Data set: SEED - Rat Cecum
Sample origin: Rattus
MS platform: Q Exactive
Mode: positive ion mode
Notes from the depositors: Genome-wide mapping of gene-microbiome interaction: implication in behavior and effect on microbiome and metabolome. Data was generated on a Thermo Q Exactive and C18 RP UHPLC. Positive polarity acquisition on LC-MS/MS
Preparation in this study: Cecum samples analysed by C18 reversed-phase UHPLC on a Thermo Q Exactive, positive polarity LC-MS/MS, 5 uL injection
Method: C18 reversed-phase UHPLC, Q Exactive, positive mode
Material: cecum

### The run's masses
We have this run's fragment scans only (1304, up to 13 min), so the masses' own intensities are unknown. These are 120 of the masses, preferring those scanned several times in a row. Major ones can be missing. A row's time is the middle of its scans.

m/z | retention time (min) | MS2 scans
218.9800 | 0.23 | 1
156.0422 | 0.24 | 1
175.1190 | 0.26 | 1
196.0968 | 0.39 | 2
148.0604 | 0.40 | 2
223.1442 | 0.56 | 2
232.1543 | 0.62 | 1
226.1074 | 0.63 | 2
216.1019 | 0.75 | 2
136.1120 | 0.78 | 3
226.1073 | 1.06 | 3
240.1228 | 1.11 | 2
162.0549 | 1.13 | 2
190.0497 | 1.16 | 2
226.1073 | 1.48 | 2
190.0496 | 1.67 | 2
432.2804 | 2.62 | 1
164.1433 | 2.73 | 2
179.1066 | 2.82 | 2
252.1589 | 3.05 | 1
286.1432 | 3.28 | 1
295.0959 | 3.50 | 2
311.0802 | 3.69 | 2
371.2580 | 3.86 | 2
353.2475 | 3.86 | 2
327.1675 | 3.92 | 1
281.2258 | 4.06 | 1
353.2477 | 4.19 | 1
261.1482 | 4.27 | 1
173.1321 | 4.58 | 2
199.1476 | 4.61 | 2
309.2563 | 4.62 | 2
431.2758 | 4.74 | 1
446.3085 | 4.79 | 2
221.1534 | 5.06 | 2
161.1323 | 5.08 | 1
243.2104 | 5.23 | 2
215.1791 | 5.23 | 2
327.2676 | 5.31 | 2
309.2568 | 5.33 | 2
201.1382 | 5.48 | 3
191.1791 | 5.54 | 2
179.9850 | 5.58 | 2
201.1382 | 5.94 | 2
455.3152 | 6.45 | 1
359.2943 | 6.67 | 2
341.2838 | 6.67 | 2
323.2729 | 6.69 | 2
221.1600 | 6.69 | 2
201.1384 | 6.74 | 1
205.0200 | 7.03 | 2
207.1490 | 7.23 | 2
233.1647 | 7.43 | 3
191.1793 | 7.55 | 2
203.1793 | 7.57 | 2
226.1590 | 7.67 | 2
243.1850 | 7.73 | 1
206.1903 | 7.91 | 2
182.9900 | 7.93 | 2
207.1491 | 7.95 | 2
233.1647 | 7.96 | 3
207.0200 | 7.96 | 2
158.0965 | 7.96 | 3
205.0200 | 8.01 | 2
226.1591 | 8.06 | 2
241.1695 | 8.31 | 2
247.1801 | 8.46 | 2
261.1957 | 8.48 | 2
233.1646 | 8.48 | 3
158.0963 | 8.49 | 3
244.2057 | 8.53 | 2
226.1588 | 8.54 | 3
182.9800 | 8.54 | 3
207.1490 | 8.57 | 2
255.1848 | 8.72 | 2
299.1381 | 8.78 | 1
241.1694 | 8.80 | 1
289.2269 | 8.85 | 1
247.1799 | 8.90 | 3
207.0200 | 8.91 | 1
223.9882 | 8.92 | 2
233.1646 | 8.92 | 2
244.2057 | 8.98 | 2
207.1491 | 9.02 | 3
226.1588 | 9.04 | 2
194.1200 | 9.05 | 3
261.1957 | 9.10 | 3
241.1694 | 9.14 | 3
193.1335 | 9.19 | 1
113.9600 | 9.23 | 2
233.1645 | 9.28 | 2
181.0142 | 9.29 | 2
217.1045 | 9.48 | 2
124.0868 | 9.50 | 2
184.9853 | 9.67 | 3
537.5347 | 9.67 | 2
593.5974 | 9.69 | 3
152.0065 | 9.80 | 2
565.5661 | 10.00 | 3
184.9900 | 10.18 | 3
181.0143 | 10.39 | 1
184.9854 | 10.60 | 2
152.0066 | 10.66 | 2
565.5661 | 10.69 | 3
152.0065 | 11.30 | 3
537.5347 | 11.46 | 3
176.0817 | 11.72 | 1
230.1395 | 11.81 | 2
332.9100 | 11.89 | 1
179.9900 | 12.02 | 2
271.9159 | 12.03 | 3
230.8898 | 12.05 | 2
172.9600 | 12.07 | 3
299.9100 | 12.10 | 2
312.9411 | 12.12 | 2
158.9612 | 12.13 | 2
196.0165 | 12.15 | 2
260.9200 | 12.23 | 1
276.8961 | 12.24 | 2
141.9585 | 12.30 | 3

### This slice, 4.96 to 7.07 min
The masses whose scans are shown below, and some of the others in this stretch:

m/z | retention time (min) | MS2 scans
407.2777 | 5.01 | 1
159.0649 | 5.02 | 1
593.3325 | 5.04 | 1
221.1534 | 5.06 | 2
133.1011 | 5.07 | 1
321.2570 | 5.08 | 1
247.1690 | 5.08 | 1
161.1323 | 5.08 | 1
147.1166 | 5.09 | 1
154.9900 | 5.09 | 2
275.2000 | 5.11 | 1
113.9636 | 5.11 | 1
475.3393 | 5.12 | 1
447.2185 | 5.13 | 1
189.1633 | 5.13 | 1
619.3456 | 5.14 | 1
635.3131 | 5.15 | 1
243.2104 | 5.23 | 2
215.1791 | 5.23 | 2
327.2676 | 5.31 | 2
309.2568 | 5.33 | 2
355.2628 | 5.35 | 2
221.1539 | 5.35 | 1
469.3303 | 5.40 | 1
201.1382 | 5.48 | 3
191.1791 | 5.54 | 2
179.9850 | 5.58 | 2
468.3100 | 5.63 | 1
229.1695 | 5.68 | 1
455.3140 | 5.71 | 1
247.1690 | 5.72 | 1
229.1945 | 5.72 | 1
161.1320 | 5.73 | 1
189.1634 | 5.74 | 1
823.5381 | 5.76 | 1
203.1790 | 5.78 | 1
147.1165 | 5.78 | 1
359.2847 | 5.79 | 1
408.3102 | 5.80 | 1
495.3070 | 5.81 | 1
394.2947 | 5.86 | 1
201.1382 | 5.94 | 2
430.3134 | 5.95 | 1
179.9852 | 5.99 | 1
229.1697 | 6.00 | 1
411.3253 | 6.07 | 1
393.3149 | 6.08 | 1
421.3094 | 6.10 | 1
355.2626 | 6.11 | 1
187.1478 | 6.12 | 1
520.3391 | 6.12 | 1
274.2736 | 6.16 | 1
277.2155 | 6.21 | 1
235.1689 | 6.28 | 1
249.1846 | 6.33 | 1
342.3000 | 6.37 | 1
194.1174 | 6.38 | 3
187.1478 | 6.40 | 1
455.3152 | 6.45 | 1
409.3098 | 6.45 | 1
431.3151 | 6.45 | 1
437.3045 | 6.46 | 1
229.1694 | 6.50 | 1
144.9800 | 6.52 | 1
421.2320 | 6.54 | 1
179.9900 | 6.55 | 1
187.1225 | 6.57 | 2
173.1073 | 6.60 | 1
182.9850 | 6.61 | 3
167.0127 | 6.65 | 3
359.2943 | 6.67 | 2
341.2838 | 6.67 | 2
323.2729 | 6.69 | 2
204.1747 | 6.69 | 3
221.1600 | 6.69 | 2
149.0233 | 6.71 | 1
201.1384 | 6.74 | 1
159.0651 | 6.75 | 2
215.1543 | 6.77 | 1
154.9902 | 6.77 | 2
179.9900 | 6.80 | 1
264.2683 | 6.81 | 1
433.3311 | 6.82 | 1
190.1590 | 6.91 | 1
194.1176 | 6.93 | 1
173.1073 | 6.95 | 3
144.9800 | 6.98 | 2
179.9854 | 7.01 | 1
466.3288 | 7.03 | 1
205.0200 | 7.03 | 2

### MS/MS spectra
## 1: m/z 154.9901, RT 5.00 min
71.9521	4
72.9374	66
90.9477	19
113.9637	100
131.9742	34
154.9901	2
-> Likely inorganic or metal-containing ion. (p = 0.80)

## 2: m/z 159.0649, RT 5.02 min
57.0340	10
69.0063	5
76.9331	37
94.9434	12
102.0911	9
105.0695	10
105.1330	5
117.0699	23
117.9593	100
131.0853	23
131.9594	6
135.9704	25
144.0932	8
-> Likely inorganic or metal-containing ion. This scan alone may not settle the call. (p = 0.78)

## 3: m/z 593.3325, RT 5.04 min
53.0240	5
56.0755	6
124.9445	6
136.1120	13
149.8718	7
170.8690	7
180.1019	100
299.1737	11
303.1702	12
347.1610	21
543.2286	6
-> Tentatively Urobilinogen, CCC1=C(C)C(Cc2[nH]c(Cc3[nH]c(CC4NC(=O)C(C)=C4CC)c(C)c3CCC(=O)O)c(CCC(=O)O)c2C)NC1=O (C33H44N4O6, [M+H]+). (p = 0.58). Class: Tetrapyrroles and derivatives.
Chance of each structure for C33H44N4O6 [M+H]+: Urobilinogen, CCC1=C(C)C(Cc2[nH]c(Cc3[nH]c(CC4NC(=O)C(C)=C4CC)c(C)c3CCC(=O)O)c(CCC(=O)O)c2C)NC1=O (0.58); CCC1=C(C)C(Cc2[nH]c(Cc3[nH]c(CC4NC(=O)C(CC)=C4C)c(C)c3CCC(=O)O)c(CCC(=O)O)c2C)NC1=O (0.08); none of these (0.34)
Peaks: m/z 136.1120 C9H14N+; m/z 180.1019 C10H14NO2+; m/z 299.1737 C15H25NO5+•; m/z 303.1702 C17H23N2O3+; m/z 347.1610 C18H23N2O5+

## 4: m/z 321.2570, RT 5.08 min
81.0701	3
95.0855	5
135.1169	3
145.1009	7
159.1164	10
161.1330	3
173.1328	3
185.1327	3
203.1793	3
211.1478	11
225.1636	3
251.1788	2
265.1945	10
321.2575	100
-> Best ion formula, uncertain: C24H33+. This scan alone may not settle the call. (p = 0.74).
Peaks: m/z 81.0701 C6H9+; m/z 95.0855 C7H11+; m/z 135.1169 C10H15+; m/z 145.1009 C11H13+; m/z 159.1164 C12H15+; m/z 161.1330 C12H17+; m/z 173.1328 C13H17+; m/z 185.1327 C14H17+; m/z 203.1793 C15H23+; m/z 211.1478 C16H19+; m/z 225.1636 C17H21+ loss of C7H12; m/z 251.1788 C19H23+ loss of C5H10; m/z 265.1945 C20H25+ loss of C4H8; m/z 321.2575 precursor

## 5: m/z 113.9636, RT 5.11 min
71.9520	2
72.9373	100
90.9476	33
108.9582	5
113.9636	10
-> Reads as iron adduct ion (FeC2H4NO+). (p = 0.97)

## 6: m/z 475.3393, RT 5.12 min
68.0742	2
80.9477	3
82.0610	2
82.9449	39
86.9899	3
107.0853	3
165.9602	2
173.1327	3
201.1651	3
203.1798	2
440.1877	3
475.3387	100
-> Small ions: 173.1327 C13H17+, 107.0853 C8H11+.

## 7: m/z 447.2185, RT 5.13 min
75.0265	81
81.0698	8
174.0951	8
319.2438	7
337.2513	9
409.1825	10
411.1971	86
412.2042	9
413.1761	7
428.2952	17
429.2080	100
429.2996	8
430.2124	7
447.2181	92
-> Neutral losses: H2O to 429.2080, 2 H2O to 411.1971. Small ions: 81.0698 C6H9+.

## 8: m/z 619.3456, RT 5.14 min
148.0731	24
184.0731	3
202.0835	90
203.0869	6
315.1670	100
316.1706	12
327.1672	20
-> Likely Stercobilinogen, CCC1C(=O)NC(Cc2[nH]c(Cc3[nH]c(CC4NC(=O)C(C)C4CC)c(C)c3CCC(=O)O)c(CCC(=O)O)c2C)C1C (C33H48N4O6, [M+Na]+). (p = 0.77).
Chance of each structure for C33H48N4O6 [M+Na]+: Stercobilinogen, CCC1C(=O)NC(Cc2[nH]c(Cc3[nH]c(CC4NC(=O)C(C)C4CC)c(C)c3CCC(=O)O)c(CCC(=O)O)c2C)C1C (0.77); none of these (0.23)
Peaks: m/z 148.0731 C7H11NNaO+; m/z 202.0835 C10H13NNaO2+

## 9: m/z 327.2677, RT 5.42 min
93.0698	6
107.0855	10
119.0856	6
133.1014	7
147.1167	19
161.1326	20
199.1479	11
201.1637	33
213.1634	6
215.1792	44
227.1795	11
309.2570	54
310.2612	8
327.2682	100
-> Ion formula C23H35O+; adduct and structure open. (p = 1.00). Class: Steroids and steroid derivatives.
Chance of each structure for C23H34O [M+H]+: C=C1C=CCC23CCC4C(CCC5CC(O)CCC54C)C2CCC13 (0.07); C#CC(C)C1CCC2C3CC=C4CC(O)CCC4(C)C3CCC12C (0.06); CC1CC(O)CC2CCC3=C4CCC5CCCCC5C4=CCC3C12 (0.03); none of these (0.84)
Peaks: m/z 93.0698 C7H9+; m/z 107.0855 C8H11+; m/z 119.0856 C9H11+; m/z 133.1014 C10H13+; m/z 147.1167 C11H15+; m/z 161.1326 C12H17+; m/z 199.1479 C15H19+; m/z 201.1637 C15H21+; m/z 213.1634 C16H21+; m/z 215.1792 C16H23+; m/z 227.1795 C17H23+; m/z 309.2570 C23H33+ loss of H2O; m/z 327.2682 precursor

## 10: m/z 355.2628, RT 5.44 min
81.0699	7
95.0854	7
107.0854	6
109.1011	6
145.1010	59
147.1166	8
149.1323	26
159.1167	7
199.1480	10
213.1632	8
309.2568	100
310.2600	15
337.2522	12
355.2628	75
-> Ion formula C24H35O2+; adduct and structure open. (p = 1.00). Class: Steroids and steroid derivatives.
Peaks: m/z 81.0699 C6H9+; m/z 95.0854 C7H11+; m/z 107.0854 C8H11+; m/z 109.1011 C8H13+; m/z 145.1010 C11H13+; m/z 147.1166 C11H15+; m/z 149.1323 C11H17+; m/z 159.1167 C12H15+; m/z 199.1480 C15H19+; m/z 213.1632 C16H21+; m/z 309.2568 C23H33+ loss of CH2O2; m/z 337.2522 C24H33O+ loss of H2O; m/z 355.2628 precursor

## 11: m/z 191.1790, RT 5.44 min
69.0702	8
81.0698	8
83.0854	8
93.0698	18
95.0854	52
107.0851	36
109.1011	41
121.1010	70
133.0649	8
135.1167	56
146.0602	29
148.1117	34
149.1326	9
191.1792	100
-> Ion formula C14H23+; adduct and structure open. (p = 1.00).
Peaks: m/z 69.0702 C5H9+; m/z 81.0698 C6H9+; m/z 83.0854 C6H11+; m/z 93.0698 C7H9+ loss of C7H14; m/z 95.0854 C7H11+ loss of C7H12; m/z 107.0851 C8H11+ loss of C6H12; m/z 109.1011 C8H13+ loss of C6H10; m/z 121.1010 C9H13+ loss of C5H10; m/z 135.1167 C10H15+ loss of C4H8; m/z 149.1326 C11H17+ loss of C3H6; m/z 191.1792 precursor

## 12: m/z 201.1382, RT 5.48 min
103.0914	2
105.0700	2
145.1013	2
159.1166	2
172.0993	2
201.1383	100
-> Likely formula C13H16N2 ([M+H]+, ion C13H17N2+). (p = 0.90).
Peaks: m/z 105.0700 C8H9+ loss of C5H8N2; m/z 145.1013 C11H13+ loss of C2H4N2; m/z 159.1166 C12H15+ loss of CH2N2; m/z 172.0993 C11H12N2+•; m/z 201.1383 precursor

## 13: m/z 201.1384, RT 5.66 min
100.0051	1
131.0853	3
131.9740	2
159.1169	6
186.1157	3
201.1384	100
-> Likely formula C13H16N2 ([M+H]+, ion C13H17N2+). (p = 0.92).
Chance of each structure for C13H16N2 [M+H]+: tetrahydrozoline, c1ccc2c(c1)CCCC2C1=NCCN1 (0.38); CC1=CC=C2N=C(C)C=CC(=N1)C2(C)C (0.07); 2-(4-methylphenyl)piperidine-1-carbonitrile, Cc1ccc(C2CCCCN2C#N)cc1 (0.07); none of these (0.48)
Peaks: m/z 131.0853 C10H11+ loss of C3H6N2; m/z 159.1169 C12H15+ loss of CH2N2; m/z 186.1157 C12H14N2+•; m/z 201.1384 precursor

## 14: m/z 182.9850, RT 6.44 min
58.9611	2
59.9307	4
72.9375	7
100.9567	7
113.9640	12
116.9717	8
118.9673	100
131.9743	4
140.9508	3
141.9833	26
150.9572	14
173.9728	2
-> Likely inorganic or metal-containing ion. (p = 0.80)

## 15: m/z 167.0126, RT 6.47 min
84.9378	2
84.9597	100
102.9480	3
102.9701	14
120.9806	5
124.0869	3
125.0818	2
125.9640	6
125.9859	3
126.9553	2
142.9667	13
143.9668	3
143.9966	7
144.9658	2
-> Likely inorganic or metal-containing ion. (p = 0.80)

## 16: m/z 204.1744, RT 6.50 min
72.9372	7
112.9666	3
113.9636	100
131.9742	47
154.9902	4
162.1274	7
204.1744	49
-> Best ion formula, uncertain: C14H22N+. This ion alone may not settle the call. Much of the strong signal is not assigned to this ion.

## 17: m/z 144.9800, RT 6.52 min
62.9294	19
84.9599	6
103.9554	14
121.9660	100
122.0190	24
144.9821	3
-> Likely inorganic or metal-containing ion. (p = 0.80)

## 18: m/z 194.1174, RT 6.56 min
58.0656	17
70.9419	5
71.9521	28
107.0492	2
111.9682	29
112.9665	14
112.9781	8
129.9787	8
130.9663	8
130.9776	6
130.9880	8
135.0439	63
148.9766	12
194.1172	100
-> Likely formula C11H16NO2 ([M]+, ion C11H16NO2+).

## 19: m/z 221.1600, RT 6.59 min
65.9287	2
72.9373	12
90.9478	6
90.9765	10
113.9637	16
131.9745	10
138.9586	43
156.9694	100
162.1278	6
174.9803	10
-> Likely inorganic or metal-containing ion. (p = 0.80)

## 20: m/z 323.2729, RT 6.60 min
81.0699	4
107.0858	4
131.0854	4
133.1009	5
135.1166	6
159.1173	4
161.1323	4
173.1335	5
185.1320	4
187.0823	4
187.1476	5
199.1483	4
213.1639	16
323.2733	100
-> Best ion formula, uncertain: C24H35+. (p = 0.77).
Peaks: m/z 81.0699 C6H9+; m/z 107.0858 C8H11+; m/z 131.0854 C10H11+; m/z 133.1009 C10H13+; m/z 135.1166 C10H15+; m/z 159.1173 C12H15+; m/z 161.1323 C12H17+; m/z 185.1320 C14H17+; m/z 187.1476 C14H19+; m/z 199.1483 C15H19+; m/z 213.1639 C16H21+; m/z 323.2733 precursor

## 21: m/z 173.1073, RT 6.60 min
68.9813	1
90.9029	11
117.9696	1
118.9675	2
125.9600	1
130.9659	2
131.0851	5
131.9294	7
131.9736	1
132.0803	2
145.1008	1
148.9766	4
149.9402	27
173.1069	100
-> Likely inorganic or metal-containing ion. This scan alone may not settle the call. (p = 0.78)

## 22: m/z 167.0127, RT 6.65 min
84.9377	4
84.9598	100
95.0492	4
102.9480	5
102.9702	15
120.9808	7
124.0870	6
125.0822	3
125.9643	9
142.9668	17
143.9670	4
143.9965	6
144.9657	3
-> Likely inorganic or metal-containing ion. (p = 0.80)

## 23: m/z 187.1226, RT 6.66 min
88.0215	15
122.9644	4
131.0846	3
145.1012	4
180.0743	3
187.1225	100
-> Best ion formula, uncertain: C12H15N2+. This scan alone may not settle the call.

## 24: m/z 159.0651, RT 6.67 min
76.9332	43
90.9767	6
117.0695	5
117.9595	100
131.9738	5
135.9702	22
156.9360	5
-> Likely inorganic or metal-containing ion. (p = 0.80)

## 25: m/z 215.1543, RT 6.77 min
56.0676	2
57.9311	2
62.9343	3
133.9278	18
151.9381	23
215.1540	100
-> Likely inorganic or metal-containing ion. This scan alone may not settle the call. (p = 0.78)

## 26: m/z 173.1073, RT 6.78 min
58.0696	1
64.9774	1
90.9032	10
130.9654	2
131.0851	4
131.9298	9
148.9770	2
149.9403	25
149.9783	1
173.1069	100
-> Likely inorganic or metal-containing ion. This scan alone may not settle the call. (p = 0.78)

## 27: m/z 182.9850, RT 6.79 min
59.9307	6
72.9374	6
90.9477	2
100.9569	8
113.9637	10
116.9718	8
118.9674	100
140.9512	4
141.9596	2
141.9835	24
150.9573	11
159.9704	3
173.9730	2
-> Likely inorganic or metal-containing ion. (p = 0.80)

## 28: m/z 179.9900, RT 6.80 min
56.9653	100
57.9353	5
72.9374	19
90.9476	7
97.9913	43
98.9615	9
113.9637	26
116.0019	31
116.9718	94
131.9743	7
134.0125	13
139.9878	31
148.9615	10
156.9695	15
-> Likely inorganic or metal-containing ion. (p = 0.80)

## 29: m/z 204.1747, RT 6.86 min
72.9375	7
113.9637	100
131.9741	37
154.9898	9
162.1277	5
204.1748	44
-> Ion formula C14H22N+; adduct and structure open. This ion alone may not settle the call. Much of the strong signal is not assigned to this ion.

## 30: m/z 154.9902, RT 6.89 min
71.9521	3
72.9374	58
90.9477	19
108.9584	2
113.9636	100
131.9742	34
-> Likely inorganic or metal-containing ion. (p = 0.80)

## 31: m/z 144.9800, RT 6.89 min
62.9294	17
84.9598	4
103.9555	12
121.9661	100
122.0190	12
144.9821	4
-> Likely inorganic or metal-containing ion. (p = 0.80)

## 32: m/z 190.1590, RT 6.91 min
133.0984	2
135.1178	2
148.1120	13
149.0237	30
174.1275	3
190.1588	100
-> Best ion formula, uncertain: C13H20N+.

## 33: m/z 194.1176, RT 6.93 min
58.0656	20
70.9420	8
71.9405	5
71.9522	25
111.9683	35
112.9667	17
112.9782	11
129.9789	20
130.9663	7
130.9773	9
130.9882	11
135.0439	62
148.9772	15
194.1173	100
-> Likely formula C11H16NO2 ([M]+, ion C11H16NO2+).

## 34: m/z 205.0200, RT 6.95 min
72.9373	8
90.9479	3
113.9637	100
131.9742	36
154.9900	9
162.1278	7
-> Likely inorganic or metal-containing ion. (p = 0.80)

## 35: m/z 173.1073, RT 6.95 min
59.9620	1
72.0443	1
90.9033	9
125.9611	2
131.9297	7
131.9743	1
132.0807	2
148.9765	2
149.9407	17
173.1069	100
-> Likely inorganic or metal-containing ion. (p = 0.80)

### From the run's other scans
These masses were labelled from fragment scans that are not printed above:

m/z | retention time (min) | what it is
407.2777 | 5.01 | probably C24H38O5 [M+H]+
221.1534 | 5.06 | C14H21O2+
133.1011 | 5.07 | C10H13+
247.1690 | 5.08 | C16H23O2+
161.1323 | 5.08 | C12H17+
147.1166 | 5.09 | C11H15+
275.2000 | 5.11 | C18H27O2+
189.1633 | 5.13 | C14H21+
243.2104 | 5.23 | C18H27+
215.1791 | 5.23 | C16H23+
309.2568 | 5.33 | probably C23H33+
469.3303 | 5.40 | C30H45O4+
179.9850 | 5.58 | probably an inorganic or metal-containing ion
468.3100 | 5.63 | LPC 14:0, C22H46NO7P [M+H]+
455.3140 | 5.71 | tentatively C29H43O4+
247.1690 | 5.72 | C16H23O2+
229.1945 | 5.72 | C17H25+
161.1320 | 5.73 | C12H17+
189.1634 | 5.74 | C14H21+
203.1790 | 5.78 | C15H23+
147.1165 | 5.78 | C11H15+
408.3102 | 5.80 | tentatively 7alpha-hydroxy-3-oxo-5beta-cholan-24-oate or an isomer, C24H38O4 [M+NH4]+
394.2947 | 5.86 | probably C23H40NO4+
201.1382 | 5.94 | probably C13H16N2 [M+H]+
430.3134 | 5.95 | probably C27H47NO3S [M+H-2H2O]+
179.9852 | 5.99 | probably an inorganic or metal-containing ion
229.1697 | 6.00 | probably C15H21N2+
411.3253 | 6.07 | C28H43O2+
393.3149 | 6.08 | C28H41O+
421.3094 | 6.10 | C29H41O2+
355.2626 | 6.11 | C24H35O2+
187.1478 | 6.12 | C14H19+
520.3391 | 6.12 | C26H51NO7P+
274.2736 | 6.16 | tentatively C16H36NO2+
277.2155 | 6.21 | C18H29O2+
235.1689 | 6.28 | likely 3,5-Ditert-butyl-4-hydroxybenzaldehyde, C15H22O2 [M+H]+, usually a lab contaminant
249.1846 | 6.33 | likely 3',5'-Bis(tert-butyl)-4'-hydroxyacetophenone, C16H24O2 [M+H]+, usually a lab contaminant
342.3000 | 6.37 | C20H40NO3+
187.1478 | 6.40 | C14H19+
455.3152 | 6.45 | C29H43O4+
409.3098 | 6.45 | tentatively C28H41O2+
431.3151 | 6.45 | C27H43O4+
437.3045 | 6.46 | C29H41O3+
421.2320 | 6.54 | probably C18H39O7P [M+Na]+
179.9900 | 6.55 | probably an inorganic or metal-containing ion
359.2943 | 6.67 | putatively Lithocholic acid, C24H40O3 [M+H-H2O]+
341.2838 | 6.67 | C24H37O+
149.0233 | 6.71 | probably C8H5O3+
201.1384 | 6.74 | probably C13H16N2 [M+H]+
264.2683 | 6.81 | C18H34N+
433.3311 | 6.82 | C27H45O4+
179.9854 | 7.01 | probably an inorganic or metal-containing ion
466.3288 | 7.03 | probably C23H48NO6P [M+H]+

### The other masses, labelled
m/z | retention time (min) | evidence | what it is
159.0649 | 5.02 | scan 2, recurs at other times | probably an inorganic or metal-containing ion (perhaps background, or a peak's tail)
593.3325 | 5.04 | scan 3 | tentatively Urobilinogen, C33H44N4O6 [M+H]+
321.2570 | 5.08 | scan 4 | tentatively C24H33+
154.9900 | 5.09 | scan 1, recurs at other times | probably an inorganic or metal-containing ion (perhaps background, or a peak's tail)
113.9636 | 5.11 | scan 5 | probably an iron adduct ion
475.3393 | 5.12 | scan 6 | unlabelled
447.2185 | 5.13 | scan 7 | unlabelled
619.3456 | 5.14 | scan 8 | likely Stercobilinogen, C33H48N4O6 [M+Na]+
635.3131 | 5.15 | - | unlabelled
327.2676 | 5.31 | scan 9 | C23H35O+
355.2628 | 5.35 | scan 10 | C24H35O2+
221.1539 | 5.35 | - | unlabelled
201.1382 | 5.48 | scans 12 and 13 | probably C13H16N2 [M+H]+
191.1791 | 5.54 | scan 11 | C14H23+
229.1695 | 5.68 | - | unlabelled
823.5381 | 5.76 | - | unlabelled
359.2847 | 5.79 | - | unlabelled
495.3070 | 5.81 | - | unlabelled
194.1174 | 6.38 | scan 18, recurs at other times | probably C11H16NO2 [M]+ (perhaps background, or a peak's tail)
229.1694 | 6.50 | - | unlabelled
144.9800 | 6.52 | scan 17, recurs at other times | probably an inorganic or metal-containing ion (perhaps background, or a peak's tail)
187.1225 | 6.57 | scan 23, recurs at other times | tentatively C12H15N2+ (perhaps background, or a peak's tail)
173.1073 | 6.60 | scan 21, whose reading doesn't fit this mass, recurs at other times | unlabelled (perhaps background, or a peak's tail)
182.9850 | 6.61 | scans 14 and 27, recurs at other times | probably an inorganic or metal-containing ion (perhaps background, or a peak's tail)
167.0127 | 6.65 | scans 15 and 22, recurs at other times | probably an inorganic or metal-containing ion (perhaps background, or a peak's tail)
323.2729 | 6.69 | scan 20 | tentatively C24H35+
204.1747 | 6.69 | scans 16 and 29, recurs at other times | tentatively C14H22N+ (the spectrum may be mixed) (perhaps background, or a peak's tail)
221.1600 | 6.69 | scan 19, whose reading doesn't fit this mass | unlabelled
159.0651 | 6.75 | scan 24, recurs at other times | probably an inorganic or metal-containing ion (perhaps background, or a peak's tail)
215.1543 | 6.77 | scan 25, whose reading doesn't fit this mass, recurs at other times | unlabelled (perhaps background, or a peak's tail)
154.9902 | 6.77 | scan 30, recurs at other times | probably an inorganic or metal-containing ion (perhaps background, or a peak's tail)
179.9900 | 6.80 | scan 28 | probably an inorganic or metal-containing ion
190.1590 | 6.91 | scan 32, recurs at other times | tentatively C13H20N+ (perhaps background, or a peak's tail)
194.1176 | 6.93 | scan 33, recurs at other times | probably C11H16NO2 [M]+ (perhaps background, or a peak's tail)
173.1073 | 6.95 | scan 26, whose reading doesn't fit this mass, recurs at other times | unlabelled (perhaps background, or a peak's tail)
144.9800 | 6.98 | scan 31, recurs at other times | probably an inorganic or metal-containing ion (perhaps background, or a peak's tail)
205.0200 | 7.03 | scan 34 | probably an inorganic or metal-containing ion